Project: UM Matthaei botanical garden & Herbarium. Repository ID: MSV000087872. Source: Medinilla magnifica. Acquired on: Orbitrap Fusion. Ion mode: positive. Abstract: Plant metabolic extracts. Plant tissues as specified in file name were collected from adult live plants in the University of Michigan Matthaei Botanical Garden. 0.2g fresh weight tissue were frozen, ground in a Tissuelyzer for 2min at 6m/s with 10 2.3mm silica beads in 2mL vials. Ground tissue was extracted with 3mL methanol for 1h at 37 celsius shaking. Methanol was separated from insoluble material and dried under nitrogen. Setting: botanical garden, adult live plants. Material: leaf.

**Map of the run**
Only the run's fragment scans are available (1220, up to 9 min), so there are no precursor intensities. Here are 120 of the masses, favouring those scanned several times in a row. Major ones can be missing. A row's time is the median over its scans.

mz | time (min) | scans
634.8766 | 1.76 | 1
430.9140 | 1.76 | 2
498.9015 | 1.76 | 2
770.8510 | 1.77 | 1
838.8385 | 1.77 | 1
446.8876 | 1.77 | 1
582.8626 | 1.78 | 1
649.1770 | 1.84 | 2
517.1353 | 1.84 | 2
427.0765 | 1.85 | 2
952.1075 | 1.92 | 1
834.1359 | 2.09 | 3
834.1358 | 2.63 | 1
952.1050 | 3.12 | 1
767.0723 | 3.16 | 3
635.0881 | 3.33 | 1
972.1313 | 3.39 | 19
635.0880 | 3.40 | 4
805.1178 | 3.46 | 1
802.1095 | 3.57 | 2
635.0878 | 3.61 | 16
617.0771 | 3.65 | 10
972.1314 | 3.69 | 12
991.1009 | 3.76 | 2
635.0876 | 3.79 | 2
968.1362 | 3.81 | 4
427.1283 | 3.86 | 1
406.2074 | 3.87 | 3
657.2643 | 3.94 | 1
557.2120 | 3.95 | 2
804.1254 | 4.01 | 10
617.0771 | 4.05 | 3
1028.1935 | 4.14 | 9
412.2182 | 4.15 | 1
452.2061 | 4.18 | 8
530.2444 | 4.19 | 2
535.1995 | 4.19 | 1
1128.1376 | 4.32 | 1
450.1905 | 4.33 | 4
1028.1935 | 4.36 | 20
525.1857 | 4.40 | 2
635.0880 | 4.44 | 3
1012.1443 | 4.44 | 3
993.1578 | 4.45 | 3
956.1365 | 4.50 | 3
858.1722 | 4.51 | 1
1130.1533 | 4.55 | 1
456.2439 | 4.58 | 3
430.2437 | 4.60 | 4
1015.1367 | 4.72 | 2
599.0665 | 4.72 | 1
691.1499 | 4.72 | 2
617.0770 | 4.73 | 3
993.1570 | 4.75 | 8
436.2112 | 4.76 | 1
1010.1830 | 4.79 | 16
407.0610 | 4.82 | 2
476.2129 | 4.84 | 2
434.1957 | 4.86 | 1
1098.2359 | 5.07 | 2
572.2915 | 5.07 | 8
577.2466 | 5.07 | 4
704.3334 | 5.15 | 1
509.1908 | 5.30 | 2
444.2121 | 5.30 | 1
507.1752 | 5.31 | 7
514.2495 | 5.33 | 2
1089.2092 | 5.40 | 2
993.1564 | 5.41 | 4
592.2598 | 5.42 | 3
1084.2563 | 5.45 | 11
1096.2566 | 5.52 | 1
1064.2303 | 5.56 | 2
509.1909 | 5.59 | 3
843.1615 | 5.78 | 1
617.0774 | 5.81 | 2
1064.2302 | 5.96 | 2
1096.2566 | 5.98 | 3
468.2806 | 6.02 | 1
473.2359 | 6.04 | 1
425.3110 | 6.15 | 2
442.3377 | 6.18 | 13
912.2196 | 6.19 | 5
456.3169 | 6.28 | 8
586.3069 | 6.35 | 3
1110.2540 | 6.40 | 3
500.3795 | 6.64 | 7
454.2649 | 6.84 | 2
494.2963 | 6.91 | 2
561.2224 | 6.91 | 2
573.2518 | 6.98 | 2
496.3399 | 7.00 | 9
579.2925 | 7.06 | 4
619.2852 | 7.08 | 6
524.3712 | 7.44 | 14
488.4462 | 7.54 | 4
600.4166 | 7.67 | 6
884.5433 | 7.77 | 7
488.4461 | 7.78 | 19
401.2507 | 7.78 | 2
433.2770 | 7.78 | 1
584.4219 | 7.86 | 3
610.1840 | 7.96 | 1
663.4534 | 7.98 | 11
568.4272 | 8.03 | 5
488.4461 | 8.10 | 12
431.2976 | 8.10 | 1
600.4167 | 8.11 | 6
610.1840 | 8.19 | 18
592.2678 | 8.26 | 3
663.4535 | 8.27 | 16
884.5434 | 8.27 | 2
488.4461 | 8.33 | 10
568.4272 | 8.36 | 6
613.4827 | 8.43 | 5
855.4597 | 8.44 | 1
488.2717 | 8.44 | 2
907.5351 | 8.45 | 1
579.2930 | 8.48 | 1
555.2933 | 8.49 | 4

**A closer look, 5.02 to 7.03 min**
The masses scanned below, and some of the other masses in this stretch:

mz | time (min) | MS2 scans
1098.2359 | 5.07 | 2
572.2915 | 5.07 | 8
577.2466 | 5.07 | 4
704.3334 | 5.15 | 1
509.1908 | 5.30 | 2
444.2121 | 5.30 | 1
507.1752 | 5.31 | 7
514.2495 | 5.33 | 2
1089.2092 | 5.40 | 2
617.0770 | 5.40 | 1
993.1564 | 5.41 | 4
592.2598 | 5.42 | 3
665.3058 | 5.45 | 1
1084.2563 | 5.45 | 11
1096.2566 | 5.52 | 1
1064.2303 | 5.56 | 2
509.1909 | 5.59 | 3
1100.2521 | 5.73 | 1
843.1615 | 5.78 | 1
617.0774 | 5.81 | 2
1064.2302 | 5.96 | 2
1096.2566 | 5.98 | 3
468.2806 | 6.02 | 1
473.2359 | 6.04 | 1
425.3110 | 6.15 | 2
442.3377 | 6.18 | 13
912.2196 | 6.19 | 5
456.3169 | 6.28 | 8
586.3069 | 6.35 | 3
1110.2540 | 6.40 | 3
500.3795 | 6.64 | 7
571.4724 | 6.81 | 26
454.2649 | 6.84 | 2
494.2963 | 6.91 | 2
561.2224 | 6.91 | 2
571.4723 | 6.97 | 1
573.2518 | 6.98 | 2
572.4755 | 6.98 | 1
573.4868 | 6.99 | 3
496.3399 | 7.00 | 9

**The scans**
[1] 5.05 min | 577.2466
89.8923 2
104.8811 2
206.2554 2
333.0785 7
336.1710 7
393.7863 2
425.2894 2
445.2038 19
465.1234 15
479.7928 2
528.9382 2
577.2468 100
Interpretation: Tentative composition C26H41O14+. This scan alone may not settle the call.

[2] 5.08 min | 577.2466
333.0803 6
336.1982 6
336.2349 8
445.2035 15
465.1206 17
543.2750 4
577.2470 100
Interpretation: Tentative composition C24H42NaO14+. This scan alone may not settle the call. Confidence 0.76.
Annotated peaks:
  577.2470 C24H42NaO14+ precursor
  465.1206 C16H26NaO14+
  445.2035 C19H34NaO10+

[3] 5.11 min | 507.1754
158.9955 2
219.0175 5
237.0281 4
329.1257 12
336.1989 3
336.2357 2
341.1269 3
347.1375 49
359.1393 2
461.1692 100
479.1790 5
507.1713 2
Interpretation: Tentative composition C27H27N2O8+. Another ion of the same compound would help confirm this. Confidence 0.52.
Annotated peaks:
  507.1713 C27H27N2O8+ precursor
  461.1692 C26H25N2O6+
  347.1375 C18H21NO6+•
  329.1257 C18H19NO5+•

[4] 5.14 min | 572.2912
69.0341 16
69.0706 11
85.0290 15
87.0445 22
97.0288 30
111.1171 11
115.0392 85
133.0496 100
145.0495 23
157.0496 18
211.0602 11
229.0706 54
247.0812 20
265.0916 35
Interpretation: C24H46NO14+; most likely C24H42O14 as [M+NH4]+. No structure assigned. Confidence 0.97.
Annotated peaks:
  265.0916 C10H17O8+
  247.0812 C10H15O7+
  229.0706 C10H13O6+
  211.0602 C10H11O5+
  157.0496 C7H9O4+
  145.0495 C6H9O4+
  133.0496 C5H9O4+
  115.0392 C5H7O3+
  111.1171 C8H15+
  97.0288 C5H5O2+
  87.0445 C4H7O2+
  85.0290 C4H5O2+
  69.0706 C5H9+
  69.0341 C4H5O+

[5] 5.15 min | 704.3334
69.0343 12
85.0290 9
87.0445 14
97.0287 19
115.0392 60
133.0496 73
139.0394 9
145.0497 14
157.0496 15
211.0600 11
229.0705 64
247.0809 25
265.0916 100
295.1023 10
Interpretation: Small ions: 139.0394 C7H7O3+, 115.0392 C5H7O3+, 97.0287 C5H5O2+, 87.0445 C4H7O2+, 85.0290 C4H5O2+, 69.0343 C4H5O+.

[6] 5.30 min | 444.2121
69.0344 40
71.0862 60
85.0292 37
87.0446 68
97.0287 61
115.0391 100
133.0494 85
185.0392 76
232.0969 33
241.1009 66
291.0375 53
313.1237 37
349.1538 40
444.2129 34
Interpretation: Small ions: 115.0391 C5H7O3+, 97.0287 C5H5O2+, 87.0446 C4H7O2+, 85.0292 C4H5O2+, 71.0862 C5H11+. Tentative formulas, best first: C23H30N3O6+, score 0.23.

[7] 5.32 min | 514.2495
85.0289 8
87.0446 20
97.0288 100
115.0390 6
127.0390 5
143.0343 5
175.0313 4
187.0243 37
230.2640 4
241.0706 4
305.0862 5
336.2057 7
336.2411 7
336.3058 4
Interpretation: Tentative composition C21H40NO13+. Another ion of the same compound would help confirm this. Confidence 0.79.
Annotated peaks:
  187.0243 C7H7O6+
  143.0343 C6H7O4+
  127.0390 C6H7O3+
  115.0390 C5H7O3+
  97.0288 C5H5O2+
  87.0446 C4H7O2+
  85.0289 C4H5O2+

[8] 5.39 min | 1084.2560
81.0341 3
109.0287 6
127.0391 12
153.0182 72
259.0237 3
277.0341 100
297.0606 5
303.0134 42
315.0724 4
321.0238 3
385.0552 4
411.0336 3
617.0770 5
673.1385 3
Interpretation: Small ions: 127.0391 C6H7O3+, 109.0287 C6H5O2+.

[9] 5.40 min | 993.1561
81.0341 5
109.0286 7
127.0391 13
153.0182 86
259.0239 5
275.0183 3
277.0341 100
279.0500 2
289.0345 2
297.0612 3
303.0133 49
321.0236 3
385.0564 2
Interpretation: Small ions: 127.0391 C6H7O3+, 109.0286 C6H5O2+.

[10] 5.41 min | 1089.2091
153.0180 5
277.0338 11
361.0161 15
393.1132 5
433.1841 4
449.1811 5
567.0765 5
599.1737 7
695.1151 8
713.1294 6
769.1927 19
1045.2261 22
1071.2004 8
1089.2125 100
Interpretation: Losses from the precursor: H2O to 1071.2004.

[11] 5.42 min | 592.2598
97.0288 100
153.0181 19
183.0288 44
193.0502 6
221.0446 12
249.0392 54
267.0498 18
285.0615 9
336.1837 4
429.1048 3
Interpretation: C26H42NO14+; most likely C26H38O14 as [M+NH4]+. No structure assigned. Confidence 0.81.
Annotated peaks:
  285.0615 C12H13O8+
  267.0498 C12H11O7+
  249.0392 C12H9O6+
  221.0446 C11H9O5+
  193.0502 C10H9O4+
  183.0288 C8H7O5+
  153.0181 C7H5O4+
  97.0288 C5H5O2+

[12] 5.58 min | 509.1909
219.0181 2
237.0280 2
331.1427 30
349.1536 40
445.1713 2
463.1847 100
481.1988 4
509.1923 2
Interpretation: Losses from the precursor: CH2O2 to 463.1847. Tentative formulas, best first: C27H29N2O8+, score 0.67. Top candidate: [M+H]+ of C27H28N2O8. Assuming C27H29N2O8+: assigned product ions: 463.1847 C26H27N2O6+, 349.1536 C21H21N2O3+, 331.1427 C21H19N2O2+.

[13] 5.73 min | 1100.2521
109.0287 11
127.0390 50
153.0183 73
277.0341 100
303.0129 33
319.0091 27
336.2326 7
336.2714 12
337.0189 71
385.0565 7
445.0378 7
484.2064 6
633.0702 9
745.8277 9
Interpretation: Small ions: 127.0390 C6H7O3+, 109.0287 C6H5O2+.

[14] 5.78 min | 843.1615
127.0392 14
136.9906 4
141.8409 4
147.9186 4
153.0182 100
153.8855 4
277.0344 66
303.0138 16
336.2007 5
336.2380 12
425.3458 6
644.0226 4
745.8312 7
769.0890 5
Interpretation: C38H35O22+; most likely C38H34O22 as [M+H]+. No structure assigned. Confidence 0.85. Class: Tannins.
Annotated peaks:
  769.0890 C34H25O21+
  277.0344 C13H9O7+
  153.0182 C7H5O4+
  127.0392 C6H7O3+
Structure candidates for C38H34O22 [M+H]+, most likely first:
  15% CCCCOC1OC2COC(=O)c3cc(O)c(O)c(O)c3-c3c(cc(O)c(O)c3O)C(=O)OC2C(OC(=O)c2cc(O)c(O)c(O)c2)C1OC(=O)c1cc(O)c(O)c(O)c1 (in silico)
  85% something else

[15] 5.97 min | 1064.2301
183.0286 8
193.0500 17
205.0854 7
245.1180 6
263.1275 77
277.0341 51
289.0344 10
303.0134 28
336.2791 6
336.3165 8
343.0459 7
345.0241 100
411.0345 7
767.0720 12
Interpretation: Tentative composition C49H46NO26+. Confidence 0.53.
Annotated peaks:
  767.0720 C34H23O21+
  411.0345 C20H11O10+
  345.0241 C16H9O9+
  343.0459 C17H11O8+
  289.0344 C14H9O7+
  277.0341 C13H9O7+
  263.1275 C15H19O4+
  245.1180 C15H17O3+
  205.0854 C12H13O3+
  193.0500 C10H9O4+
  183.0286 C8H7O5+

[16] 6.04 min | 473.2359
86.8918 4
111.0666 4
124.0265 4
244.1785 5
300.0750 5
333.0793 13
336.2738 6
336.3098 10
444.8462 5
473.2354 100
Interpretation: The ion is C21H38NaO10+. Another ion of the same compound would help confirm this.

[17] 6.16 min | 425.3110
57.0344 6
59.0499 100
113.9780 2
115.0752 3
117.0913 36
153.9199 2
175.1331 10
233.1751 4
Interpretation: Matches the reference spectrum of PPG (7). Formula C21H44O8, ion [M+H]+, structure CC(O)COC(C)COC(C)COC(C)COC(C)COC(C)COC(C)CO. (Organic oxygen compounds > Organooxygen compounds).
Annotated peaks:
  233.1751 C12H25O4+
  175.1331 C9H19O3+
  117.0913 C6H13O2+
  115.0752 C6H11O2+
  59.0499 C3H7O+
  57.0344 C3H5O+

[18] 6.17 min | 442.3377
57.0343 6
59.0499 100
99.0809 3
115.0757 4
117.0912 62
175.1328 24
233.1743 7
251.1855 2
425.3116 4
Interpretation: Appears at about the same time as scan 17, and the two masses fit one molecule, C21H44O8, as [M+H]+ there and [M+NH4]+ here. Likely PPG (7), CC(O)COC(C)COC(C)COC(C)COC(C)COC(C)COC(C)CO (C21H44O8, [M+NH4]+). Confidence 0.86. Class: Organooxygen compounds.
Annotated peaks:
  233.1743 C12H25O4+
  175.1328 C9H19O3+
  117.0912 C6H13O2+
  115.0757 C6H11O2+
  59.0499 C3H7O+
  57.0343 C3H5O+
Structure candidates for C21H44O8 [M+NH4]+, most likely first:
  86% PPG (7), CC(O)COC(C)COC(C)COC(C)COC(C)COC(C)COC(C)CO
  3% CC(O)COCC(C)OCC(C)OCC(C)OCC(C)OCC(C)OCC(C)O
  11% something else

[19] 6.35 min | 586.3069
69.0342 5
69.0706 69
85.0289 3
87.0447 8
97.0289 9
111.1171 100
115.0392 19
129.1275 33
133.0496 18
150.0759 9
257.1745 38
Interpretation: C25H48NO14+; most likely C25H44O14 as [M+NH4]+. No structure assigned. Confidence 0.97.
Annotated peaks:
  257.1745 C14H25O4+
  150.0759 C5H12NO4+
  133.0496 C5H9O4+
  129.1275 C8H17O+
  115.0392 C5H7O3+
  111.1171 C8H15+
  97.0289 C5H5O2+
  87.0447 C4H7O2+
  69.0706 C5H9+
  69.0342 C4H5O+

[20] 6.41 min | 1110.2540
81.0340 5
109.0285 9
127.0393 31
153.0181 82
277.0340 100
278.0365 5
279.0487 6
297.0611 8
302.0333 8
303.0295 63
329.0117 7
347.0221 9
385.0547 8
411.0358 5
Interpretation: Small ions: 127.0393 C6H7O3+, 109.0285 C6H5O2+, 81.0340 C5H5O+.

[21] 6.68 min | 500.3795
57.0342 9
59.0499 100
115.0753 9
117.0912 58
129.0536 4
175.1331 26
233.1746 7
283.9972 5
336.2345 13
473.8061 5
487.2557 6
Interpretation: Likely PPG (8), CC(O)COC(C)COC(C)COC(C)COC(C)COC(C)COC(C)COC(C)CO (C24H50O9, [M+NH4]+). Confidence 0.71. Class: Organooxygen compounds.
Annotated peaks:
  233.1746 C12H25O4+
  175.1331 C9H19O3+
  117.0912 C6H13O2+
  115.0753 C6H11O2+
  59.0499 C3H7O+
  57.0342 C3H5O+
Structure candidates for C24H50O9 [M+NH4]+, most likely first:
  71% PPG (8), CC(O)COC(C)COC(C)COC(C)COC(C)COC(C)COC(C)COC(C)CO
  6% CC(O)COC(C)COC(C)COC(C)COCC(C)OCC(C)OCC(C)OCC(C)O
  23% something else

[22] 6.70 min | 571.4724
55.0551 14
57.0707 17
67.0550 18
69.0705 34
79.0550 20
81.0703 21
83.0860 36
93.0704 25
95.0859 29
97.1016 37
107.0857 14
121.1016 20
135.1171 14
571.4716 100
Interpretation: Tentative composition C37H63O4+.
Annotated peaks:
  571.4716 C37H63O4+ precursor
  135.1171 C10H15+
  121.1016 C9H13+
  107.0857 C8H11+
  97.1016 C7H13+
  95.0859 C7H11+
  93.0704 C7H9+
  83.0860 C6H11+
  81.0703 C6H9+
  79.0550 C6H7+
  69.0705 C5H9+
  67.0550 C5H7+
  57.0707 C4H9+
  55.0551 C4H7+

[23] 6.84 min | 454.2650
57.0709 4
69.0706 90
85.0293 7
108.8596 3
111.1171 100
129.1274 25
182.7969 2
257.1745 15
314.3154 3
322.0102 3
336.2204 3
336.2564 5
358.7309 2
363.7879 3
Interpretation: Tentative composition C20H40NO10+. Confidence 0.63.
Annotated peaks:
  257.1745 C14H25O4+
  129.1274 C8H17O+
  111.1171 C8H15+
  85.0293 C4H5O2+
  69.0706 C5H9+

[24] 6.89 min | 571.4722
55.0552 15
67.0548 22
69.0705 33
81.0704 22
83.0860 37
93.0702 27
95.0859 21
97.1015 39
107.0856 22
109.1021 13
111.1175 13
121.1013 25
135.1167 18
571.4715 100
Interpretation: Tentative composition C37H63O4+.
Annotated peaks:
  571.4715 C37H63O4+ precursor
  135.1167 C10H15+
  121.1013 C9H13+
  111.1175 C8H15+
  109.1021 C8H13+
  107.0856 C8H11+
  97.1015 C7H13+
  95.0859 C7H11+
  93.0702 C7H9+
  83.0860 C6H11+
  81.0704 C6H9+
  69.0705 C5H9+
  67.0548 C5H7+
  55.0552 C4H7+

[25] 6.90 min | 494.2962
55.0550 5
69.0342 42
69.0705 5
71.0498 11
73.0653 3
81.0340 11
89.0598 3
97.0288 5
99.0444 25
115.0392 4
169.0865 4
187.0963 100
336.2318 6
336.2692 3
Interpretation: Tentative composition C23H44NO10+. Another ion of the same compound would help confirm this. Confidence 0.66.
Annotated peaks:
  187.0963 C9H15O4+
  115.0392 C5H7O3+
  99.0444 C5H7O2+
  97.0288 C5H5O2+
  81.0340 C5H5O+
  71.0498 C4H7O+
  69.0705 C5H9+
  69.0342 C4H5O+
  55.0550 C4H7+

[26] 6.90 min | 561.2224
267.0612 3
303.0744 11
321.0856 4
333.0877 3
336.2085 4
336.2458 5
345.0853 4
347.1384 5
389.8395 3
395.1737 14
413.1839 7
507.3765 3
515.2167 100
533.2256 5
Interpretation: Losses from the precursor: CH2O2 to 515.2167. Tentative formulas, best first: C23H37N4O10S+, score 0.31.

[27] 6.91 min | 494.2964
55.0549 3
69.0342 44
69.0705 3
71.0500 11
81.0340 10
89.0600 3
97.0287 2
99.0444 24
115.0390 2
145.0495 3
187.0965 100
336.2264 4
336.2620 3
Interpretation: Tentative formulas, best first: C23H44NO10+, score 0.87. Top candidate: [M+NH4]+ of C23H40O10. Assuming C23H44NO10+: assigned product ions: 187.0965 C9H15O4+, 99.0444 C5H7O2+, 81.0340 C5H5O+, 71.0500 C4H7O+, 69.0342 C4H5O+.

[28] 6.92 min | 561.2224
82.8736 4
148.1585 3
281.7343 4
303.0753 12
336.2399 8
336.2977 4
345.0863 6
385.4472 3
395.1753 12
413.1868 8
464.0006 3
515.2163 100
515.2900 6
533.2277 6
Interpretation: Losses from the precursor: CH2O2 to 515.2163. Tentative formulas, best first: C31H33N2O8+, score 0.56. Top candidate: [M+H]+ of C31H32N2O8. Assuming C31H33N2O8+: assigned ions: 533.2277 C30H33N2O7+, 515.2163 C30H31N2O6+, 413.1868 C26H25N2O3+, 395.1753 C26H23N2O2+, 345.0863 C20H13N2O4+, 303.0753 C18H11N2O3+.

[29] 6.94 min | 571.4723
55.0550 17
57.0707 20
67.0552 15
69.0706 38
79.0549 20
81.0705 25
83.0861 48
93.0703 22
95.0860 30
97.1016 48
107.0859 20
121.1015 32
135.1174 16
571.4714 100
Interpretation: Tentative composition C37H63O4+.
Annotated peaks:
  571.4714 C37H63O4+ precursor
  135.1174 C10H15+
  121.1015 C9H13+
  107.0859 C8H11+
  97.1016 C7H13+
  95.0860 C7H11+
  93.0703 C7H9+
  83.0861 C6H11+
  81.0705 C6H9+
  79.0549 C6H7+
  69.0706 C5H9+
  67.0552 C5H7+
  57.0707 C4H9+
  55.0550 C4H7+

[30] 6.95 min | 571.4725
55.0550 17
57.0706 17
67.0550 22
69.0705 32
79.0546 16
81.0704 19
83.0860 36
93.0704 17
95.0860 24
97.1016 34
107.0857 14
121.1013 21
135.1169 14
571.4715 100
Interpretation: Tentative composition C37H63O4+.
Annotated peaks:
  571.4715 C37H63O4+ precursor
  135.1169 C10H15+
  121.1013 C9H13+
  107.0857 C8H11+
  97.1016 C7H13+
  95.0860 C7H11+
  93.0704 C7H9+
  83.0860 C6H11+
  81.0704 C6H9+
  79.0546 C6H7+
  69.0705 C5H9+
  67.0550 C5H7+
  57.0706 C4H9+
  55.0550 C4H7+

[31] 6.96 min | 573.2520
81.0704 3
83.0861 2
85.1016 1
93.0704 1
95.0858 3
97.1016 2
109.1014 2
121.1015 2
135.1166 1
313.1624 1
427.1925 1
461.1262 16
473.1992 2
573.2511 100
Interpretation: Tentative composition C25H42NaO13+. Another ion of the same compound would help confirm this. Confidence 0.65.
Annotated peaks:
  573.2511 C25H42NaO13+ precursor
  473.1992 C20H34NaO11+
  461.1262 C17H26NaO13+
  427.1925 C19H32NaO9+
  313.1624 C14H26NaO6+
  135.1166 C10H15+
  121.1015 C9H13+
  109.1014 C8H13+
  97.1016 C7H13+
  95.0858 C7H11+
  93.0704 C7H9+
  85.1016 C6H13+
  83.0861 C6H11+
  81.0704 C6H9+

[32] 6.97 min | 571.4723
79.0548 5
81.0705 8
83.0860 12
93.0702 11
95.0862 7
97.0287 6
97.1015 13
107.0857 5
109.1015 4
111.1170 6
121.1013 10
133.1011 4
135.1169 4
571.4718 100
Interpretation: Tentative composition C37H63O4+.
Annotated peaks:
  571.4718 C37H63O4+ precursor
  135.1169 C10H15+
  133.1011 C10H13+
  121.1013 C9H13+
  111.1170 C8H15+
  109.1015 C8H13+
  107.0857 C8H11+
  97.1015 C7H13+
  97.0287 C5H5O2+
  95.0862 C7H11+
  93.0702 C7H9+
  83.0860 C6H11+
  81.0705 C6H9+
  79.0548 C6H7+

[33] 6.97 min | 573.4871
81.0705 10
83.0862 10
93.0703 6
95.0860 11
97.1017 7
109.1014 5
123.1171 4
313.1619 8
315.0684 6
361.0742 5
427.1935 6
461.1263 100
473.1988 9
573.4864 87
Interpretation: The ion is C37H65O4+. This scan alone may not settle the call.

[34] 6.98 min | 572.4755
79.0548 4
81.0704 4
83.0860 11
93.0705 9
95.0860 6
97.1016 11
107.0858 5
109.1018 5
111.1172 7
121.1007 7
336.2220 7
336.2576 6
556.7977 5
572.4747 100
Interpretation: Tentative composition C37H63O4+.

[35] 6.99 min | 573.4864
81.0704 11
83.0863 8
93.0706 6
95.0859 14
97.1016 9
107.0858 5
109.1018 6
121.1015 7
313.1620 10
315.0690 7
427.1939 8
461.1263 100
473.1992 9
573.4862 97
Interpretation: The ion is C37H65O4+. This scan alone may not settle the call.

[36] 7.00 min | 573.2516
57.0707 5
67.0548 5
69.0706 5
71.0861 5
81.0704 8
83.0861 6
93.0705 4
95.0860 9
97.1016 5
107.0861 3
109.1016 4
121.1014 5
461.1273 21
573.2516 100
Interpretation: Small ions: 121.1014 C9H13+, 109.1016 C8H13+, 107.0861 C8H11+, 97.1016 C7H13+, 95.0860 C7H11+, 93.0705 C7H9+, 83.0861 C6H11+, 81.0704 C6H9+, 71.0861 C5H11+, 69.0706 C5H9+, 67.0548 C5H7+, 57.0707 C4H9+. Tentative formulas, best first: C25H42NaO13+, score 0.45.

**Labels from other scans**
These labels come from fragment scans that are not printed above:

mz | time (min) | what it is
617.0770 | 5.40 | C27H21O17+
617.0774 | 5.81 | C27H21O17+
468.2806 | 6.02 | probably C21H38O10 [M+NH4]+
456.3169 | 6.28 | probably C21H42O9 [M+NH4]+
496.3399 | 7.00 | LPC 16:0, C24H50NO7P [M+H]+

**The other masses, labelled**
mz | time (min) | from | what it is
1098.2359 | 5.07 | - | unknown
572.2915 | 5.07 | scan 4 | probably C24H42O14 [M+NH4]+
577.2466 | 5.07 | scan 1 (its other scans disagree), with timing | tentatively C26H41O14+, though it may just be [M+Na]+ of the molecule that gives 572.2915 (C24H42O14)
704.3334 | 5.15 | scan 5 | unknown
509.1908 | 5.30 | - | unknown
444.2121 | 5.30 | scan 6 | unknown
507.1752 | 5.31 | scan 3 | tentatively C27H27N2O8+
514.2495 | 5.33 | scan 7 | tentatively C21H40NO13+
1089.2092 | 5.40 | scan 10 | unknown
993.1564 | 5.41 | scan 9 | unknown
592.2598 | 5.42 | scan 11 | probably C26H38O14 [M+NH4]+
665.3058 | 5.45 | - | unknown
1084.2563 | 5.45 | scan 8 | unknown
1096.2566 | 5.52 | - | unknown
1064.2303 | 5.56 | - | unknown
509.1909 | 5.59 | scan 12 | unknown
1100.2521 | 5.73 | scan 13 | unknown
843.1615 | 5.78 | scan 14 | probably C38H34O22 [M+H]+
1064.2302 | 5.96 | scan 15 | tentatively C49H46NO26+
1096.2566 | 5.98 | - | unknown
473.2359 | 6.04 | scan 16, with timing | probably [M+Na]+ of the molecule that gives 468.2806 (C21H38O10)
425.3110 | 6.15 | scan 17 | putatively PPG (7), C21H44O8 [M+H]+, usually a lab contaminant
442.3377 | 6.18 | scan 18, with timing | probably [M+NH4]+ of the molecule that gives 425.3110 (putatively PPG (7)), usually a lab contaminant
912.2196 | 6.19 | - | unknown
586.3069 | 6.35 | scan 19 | probably C25H44O14 [M+NH4]+
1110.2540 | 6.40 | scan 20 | unknown
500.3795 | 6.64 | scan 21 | likely PPG (8), C24H50O9 [M+NH4]+, usually a lab contaminant
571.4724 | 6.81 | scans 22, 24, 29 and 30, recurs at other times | tentatively C37H63O4+ (perhaps background, or a peak's tail)
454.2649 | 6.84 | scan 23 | tentatively C20H40NO10+
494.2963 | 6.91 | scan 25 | tentatively C23H44NO10+
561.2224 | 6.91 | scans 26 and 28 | unknown
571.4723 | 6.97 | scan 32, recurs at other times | tentatively C37H63O4+ (perhaps background, or a peak's tail)
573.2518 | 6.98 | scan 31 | tentatively C25H42NaO13+
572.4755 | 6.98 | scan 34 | perhaps an isotope peak of C37H63O4+
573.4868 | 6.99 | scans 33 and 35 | probably C37H65O4+

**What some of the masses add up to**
- At 6.02 min, 2 masses probably come from one molecule, C21H38O10: 468.2806 [M+NH4]+ and 473.2359 [M+Na]+.
- At 6.15 min, 2 masses probably come from one molecule, putatively PPG (7) (C21H44O8), usually a lab contaminant: 425.3110 [M+H]+ and 442.3377 [M+NH4]+.